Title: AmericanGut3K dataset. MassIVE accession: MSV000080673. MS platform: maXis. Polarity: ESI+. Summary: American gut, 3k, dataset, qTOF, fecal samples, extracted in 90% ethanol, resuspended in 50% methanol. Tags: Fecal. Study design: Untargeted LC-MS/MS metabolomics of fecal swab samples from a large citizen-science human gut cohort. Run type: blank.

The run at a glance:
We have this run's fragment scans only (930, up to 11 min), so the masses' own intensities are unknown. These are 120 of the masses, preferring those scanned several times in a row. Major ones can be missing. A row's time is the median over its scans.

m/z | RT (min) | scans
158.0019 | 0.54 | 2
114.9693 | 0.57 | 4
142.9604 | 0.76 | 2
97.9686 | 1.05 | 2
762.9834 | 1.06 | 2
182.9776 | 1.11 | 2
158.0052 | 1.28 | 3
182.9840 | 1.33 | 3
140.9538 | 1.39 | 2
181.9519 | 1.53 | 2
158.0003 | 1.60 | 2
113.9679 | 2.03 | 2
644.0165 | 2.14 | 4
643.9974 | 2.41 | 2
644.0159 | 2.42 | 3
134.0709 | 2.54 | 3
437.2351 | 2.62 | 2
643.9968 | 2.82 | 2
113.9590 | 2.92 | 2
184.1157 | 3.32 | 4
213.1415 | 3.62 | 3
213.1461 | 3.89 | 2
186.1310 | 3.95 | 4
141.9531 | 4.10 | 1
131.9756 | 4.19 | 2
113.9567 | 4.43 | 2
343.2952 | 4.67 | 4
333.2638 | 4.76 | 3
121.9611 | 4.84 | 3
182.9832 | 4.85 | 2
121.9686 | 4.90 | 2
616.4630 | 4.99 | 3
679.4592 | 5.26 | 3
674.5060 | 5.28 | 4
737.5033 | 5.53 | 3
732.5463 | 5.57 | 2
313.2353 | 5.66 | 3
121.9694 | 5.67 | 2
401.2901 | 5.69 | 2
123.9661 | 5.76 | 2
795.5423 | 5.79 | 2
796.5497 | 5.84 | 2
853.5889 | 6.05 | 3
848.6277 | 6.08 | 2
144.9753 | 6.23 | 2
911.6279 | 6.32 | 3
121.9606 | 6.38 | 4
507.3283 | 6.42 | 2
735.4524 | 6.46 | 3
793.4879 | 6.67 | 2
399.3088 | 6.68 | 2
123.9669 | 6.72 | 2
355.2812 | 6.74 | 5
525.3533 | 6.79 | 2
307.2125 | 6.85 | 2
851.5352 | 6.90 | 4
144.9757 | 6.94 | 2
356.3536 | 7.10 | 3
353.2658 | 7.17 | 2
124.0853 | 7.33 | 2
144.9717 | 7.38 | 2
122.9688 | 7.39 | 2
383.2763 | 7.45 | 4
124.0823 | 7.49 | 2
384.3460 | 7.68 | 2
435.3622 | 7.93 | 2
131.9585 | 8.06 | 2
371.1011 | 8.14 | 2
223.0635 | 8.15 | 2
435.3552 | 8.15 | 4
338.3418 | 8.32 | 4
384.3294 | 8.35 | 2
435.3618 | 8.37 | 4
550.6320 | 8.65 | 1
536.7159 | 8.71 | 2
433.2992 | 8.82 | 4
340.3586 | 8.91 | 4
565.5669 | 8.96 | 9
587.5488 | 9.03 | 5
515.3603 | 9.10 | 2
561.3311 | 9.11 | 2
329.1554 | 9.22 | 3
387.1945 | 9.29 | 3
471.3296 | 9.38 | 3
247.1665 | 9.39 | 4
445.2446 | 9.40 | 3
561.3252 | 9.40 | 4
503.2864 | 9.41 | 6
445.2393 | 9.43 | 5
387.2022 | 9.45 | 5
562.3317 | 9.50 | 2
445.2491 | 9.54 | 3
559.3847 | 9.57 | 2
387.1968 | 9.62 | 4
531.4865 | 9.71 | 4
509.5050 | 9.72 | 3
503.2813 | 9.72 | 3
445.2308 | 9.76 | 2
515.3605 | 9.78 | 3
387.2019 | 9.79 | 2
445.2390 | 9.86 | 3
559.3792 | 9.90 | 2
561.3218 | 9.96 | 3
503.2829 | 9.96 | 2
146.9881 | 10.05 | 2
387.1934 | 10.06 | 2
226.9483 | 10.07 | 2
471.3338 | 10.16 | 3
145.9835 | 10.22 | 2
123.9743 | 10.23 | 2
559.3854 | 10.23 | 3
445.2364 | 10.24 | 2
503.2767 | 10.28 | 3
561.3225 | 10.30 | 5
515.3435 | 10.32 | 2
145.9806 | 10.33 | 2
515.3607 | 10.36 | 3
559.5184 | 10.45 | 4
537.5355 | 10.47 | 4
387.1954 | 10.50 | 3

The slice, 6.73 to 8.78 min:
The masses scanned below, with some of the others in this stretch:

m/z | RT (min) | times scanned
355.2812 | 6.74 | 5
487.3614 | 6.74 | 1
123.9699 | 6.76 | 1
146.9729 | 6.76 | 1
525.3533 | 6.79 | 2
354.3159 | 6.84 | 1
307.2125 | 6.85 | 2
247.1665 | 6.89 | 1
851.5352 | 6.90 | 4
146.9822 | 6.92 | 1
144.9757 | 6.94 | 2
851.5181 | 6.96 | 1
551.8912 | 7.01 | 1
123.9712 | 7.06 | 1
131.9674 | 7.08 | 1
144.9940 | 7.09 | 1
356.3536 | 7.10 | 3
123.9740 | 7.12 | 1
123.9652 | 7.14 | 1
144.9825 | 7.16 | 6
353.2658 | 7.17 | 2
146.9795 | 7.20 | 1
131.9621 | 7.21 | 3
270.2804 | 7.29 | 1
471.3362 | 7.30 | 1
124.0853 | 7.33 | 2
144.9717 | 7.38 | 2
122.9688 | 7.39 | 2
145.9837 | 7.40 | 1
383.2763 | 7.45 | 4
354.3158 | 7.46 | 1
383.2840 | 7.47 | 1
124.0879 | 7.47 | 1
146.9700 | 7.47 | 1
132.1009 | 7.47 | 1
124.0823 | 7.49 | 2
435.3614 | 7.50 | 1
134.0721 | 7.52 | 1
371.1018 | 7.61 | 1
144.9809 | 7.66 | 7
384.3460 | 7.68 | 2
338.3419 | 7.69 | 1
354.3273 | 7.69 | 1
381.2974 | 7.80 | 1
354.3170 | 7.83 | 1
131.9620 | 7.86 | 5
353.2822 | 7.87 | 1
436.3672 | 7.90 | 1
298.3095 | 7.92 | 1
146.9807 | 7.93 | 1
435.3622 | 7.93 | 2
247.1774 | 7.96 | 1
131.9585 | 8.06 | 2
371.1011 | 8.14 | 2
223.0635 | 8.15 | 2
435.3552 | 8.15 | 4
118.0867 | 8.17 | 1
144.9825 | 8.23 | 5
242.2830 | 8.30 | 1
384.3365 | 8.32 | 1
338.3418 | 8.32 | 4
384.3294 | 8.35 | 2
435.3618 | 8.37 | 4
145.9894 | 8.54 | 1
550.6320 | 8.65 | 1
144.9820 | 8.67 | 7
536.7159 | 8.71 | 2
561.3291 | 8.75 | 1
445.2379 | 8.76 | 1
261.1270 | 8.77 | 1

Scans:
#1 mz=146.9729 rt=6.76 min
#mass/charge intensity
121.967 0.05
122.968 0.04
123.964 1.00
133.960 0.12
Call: Likely inorganic or metal-containing ion. Estimated probability 0.80.

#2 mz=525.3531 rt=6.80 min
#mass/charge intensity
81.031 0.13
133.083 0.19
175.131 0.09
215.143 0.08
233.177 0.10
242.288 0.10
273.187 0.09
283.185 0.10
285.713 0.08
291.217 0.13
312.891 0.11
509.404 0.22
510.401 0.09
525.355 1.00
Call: Tentative composition C31H50NaO5+. This ion alone may not settle the call.

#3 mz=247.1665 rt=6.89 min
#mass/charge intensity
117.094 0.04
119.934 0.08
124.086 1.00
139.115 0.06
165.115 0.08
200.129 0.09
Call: Tentative composition C12H19N6+. A better scan would help confirm this. Estimated probability 0.83.
Fragment ions: 124.086: C6H10N3+

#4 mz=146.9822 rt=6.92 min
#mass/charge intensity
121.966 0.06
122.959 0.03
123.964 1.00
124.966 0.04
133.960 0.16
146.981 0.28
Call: Likely inorganic or metal-containing ion. Estimated probability 0.80.

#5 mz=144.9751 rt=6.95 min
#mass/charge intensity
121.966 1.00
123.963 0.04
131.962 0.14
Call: Likely inorganic or metal-containing ion. Estimated probability 0.80.

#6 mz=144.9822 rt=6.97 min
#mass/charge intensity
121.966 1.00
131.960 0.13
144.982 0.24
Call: Likely inorganic or metal-containing ion. Estimated probability 0.80.

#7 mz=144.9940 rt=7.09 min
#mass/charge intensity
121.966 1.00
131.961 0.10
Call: Likely inorganic or metal-containing ion. Estimated probability 0.80.

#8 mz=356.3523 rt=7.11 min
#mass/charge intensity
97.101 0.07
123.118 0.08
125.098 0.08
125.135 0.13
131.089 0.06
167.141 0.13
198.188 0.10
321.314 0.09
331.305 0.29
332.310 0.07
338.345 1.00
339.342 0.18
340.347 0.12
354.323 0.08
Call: Composition C22H46NO2+; not identified further.

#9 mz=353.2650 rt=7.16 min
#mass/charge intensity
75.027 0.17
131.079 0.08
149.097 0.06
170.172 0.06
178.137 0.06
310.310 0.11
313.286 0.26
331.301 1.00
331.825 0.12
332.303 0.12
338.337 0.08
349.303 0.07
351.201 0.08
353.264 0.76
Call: Composition C19H38NaO4+; not identified further. This ion alone may not settle the call. Some main peaks are unassigned, so the spectrum may be mixed.

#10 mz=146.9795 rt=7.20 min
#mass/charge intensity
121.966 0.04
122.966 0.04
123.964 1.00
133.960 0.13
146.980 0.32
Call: Likely inorganic or metal-containing ion. Estimated probability 0.80.

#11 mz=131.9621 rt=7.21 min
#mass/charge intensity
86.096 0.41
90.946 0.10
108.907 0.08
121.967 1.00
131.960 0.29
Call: Likely inorganic or metal-containing ion. A better scan would help confirm this. Estimated probability 0.76.

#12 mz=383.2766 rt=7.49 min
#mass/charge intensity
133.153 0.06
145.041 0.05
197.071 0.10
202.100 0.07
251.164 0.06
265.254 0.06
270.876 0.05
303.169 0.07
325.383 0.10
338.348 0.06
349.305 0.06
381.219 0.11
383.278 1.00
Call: Tentative composition C22H39O5+. A better scan would help confirm this.

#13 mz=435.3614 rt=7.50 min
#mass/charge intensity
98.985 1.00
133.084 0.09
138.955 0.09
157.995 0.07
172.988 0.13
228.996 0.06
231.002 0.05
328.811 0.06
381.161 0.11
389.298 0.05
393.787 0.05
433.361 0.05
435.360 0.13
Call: [M+H]+ of C24H51O4P; best candidate, uncertain: Tris(2-ethylhexyl)phosphate, CCCCC(CC)COP(=O)(OCC(CC)CCCC)OCC(CC)CCCC. Estimated probability 0.52. Likely class: Organic phosphoric acids and derivatives. A better scan would help confirm this.
Fragment ions: 435.360: C24H52O4P+ precursor | 98.985: H4O4P+
Candidates for C24H51O4P [M+H]+, with the chance of each: Tris(2-ethylhexyl)phosphate, CCCCC(CC)COP(=O)(OCC(CC)CCCC)OCC(CC)CCCC, p=0.52 | trioctyl phosphate, CCCCCCCCOP(=O)(OCCCCCCCC)OCCCCCCCC, p=0.03 | didodecyl hydrogen phosphate, CCCCCCCCCCCCOP(=O)(O)OCCCCCCCCCCCC, p=0.03 | none of these, p=0.42

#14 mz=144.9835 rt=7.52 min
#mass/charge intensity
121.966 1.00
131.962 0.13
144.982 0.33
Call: Tentative composition C5H2N2NaS+. A better scan would help confirm this. Some main peaks are unassigned, so the spectrum may be mixed.

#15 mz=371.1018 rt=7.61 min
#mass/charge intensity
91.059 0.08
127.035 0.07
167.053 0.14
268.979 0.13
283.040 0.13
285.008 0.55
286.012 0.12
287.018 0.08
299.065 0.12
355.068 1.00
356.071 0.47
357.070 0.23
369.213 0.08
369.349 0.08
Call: Likely siloxane background ion. Estimated probability 0.95.

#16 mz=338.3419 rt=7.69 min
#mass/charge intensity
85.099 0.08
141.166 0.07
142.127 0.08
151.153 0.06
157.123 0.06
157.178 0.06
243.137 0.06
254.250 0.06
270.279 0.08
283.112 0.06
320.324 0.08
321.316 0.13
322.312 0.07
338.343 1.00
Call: Composition C22H44NO+; not identified further.

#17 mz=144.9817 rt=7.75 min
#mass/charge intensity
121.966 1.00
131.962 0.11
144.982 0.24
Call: Likely inorganic or metal-containing ion. Estimated probability 0.80.

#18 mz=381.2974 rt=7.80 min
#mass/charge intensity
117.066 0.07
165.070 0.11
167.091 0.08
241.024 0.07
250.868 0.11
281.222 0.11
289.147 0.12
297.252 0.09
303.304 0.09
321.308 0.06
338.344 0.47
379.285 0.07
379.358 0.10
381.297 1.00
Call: Tentative composition C23H41O4+. A better scan would help confirm this.

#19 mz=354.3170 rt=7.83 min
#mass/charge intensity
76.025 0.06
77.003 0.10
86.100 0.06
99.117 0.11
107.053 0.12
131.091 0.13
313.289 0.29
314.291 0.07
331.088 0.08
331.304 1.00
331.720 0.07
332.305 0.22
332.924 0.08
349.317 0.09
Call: Unknown.

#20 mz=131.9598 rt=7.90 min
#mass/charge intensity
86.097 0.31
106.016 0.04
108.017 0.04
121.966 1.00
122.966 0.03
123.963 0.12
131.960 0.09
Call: Likely inorganic or metal-containing ion. A better scan would help confirm this. Estimated probability 0.72.

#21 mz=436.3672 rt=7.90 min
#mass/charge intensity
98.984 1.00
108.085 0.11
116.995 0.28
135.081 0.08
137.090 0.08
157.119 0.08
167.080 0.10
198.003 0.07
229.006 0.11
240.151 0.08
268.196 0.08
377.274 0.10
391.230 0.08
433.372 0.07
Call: Unassigned.

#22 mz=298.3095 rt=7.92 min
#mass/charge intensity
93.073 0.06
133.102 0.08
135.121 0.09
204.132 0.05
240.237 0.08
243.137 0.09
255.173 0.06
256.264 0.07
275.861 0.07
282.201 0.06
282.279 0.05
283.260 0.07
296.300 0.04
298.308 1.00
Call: Composition C19H40NO+; not identified further. A better scan would help confirm this.

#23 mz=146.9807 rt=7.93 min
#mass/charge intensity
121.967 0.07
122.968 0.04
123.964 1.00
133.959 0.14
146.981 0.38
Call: Likely inorganic or metal-containing ion. Estimated probability 0.80.

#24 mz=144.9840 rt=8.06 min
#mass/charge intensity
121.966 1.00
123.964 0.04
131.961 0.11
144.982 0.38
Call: Tentative composition C5H2N2NaS+. A better scan would help confirm this. Some main peaks are unassigned, so the spectrum may be mixed.

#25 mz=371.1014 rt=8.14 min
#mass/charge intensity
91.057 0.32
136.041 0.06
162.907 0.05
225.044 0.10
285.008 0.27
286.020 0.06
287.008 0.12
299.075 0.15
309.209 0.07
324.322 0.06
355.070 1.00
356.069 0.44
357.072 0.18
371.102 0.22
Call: Likely siloxane background ion. Estimated probability 0.95.

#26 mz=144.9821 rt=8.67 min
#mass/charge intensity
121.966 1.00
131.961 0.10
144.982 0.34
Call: Likely inorganic or metal-containing ion. Estimated probability 0.80.

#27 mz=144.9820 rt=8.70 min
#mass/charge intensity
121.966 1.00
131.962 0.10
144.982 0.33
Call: Likely inorganic or metal-containing ion. Estimated probability 0.80.

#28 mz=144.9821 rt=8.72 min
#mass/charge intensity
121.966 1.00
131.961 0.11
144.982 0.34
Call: Likely inorganic or metal-containing ion. Estimated probability 0.80.

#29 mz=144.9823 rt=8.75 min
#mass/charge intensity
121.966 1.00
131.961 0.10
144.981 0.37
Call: Likely inorganic or metal-containing ion. Estimated probability 0.80.

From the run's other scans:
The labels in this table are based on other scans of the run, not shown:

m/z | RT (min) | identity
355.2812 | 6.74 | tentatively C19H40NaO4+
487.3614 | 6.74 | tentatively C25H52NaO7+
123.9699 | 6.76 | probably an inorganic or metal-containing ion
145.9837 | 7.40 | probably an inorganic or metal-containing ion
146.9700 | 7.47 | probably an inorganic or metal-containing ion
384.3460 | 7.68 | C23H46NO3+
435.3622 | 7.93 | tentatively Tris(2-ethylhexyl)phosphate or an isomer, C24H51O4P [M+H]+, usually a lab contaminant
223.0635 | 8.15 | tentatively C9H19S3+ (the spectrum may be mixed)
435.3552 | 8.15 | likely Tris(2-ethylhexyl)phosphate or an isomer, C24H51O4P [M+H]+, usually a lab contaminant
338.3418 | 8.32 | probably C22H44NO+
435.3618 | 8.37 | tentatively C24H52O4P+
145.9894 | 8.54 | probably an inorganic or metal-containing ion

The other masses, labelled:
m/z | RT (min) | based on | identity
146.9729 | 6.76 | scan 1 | probably an inorganic or metal-containing ion
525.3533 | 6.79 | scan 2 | tentatively C31H50NaO5+
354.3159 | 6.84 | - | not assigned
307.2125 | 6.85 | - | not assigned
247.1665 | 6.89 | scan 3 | tentatively C12H19N6+
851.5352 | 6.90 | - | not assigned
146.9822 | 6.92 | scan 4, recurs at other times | probably an inorganic or metal-containing ion (perhaps background, or a peak's tail)
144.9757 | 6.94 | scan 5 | probably an inorganic or metal-containing ion
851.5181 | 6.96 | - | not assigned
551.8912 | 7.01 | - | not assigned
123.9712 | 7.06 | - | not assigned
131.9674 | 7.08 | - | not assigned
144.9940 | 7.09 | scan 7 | probably an inorganic or metal-containing ion
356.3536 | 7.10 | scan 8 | probably C22H46NO2+
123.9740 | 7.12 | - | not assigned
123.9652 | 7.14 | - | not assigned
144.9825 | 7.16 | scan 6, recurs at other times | probably an inorganic or metal-containing ion (perhaps background, or a peak's tail)
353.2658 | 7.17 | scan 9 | probably C19H38NaO4+ (the spectrum may be mixed)
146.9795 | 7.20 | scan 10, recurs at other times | probably an inorganic or metal-containing ion (perhaps background, or a peak's tail)
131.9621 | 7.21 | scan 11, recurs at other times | probably an inorganic or metal-containing ion (perhaps background, or a peak's tail)
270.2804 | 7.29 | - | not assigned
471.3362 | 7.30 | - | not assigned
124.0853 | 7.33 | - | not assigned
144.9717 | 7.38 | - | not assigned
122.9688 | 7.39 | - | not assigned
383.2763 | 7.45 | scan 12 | tentatively C22H39O5+
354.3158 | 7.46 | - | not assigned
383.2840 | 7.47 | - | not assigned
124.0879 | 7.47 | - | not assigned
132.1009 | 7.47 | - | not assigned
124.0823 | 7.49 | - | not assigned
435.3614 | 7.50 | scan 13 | tentatively Tris(2-ethylhexyl)phosphate, C24H51O4P [M+H]+, usually a lab contaminant
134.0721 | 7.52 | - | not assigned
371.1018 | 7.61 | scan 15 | probably a siloxane background ion
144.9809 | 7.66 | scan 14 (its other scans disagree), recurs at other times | tentatively C5H2N2NaS+ (the spectrum may be mixed) (perhaps background, or a peak's tail)
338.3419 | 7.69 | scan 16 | probably C22H44NO+
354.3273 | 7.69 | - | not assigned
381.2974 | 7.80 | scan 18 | tentatively C23H41O4+
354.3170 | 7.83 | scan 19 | not assigned
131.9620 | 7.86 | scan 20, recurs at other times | probably an inorganic or metal-containing ion (perhaps background, or a peak's tail)
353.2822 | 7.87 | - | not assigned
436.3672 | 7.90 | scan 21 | not assigned
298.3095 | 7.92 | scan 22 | probably C19H40NO+
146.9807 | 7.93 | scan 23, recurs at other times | probably an inorganic or metal-containing ion (perhaps background, or a peak's tail)
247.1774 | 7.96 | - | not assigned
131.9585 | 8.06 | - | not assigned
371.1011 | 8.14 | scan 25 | probably a siloxane background ion
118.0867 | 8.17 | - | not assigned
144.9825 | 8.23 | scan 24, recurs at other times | tentatively C5H2N2NaS+ (the spectrum may be mixed) (perhaps background, or a peak's tail)
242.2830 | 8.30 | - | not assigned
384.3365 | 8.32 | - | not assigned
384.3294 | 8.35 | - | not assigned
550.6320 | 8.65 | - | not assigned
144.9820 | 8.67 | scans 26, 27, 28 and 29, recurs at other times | probably an inorganic or metal-containing ion (perhaps background, or a peak's tail)
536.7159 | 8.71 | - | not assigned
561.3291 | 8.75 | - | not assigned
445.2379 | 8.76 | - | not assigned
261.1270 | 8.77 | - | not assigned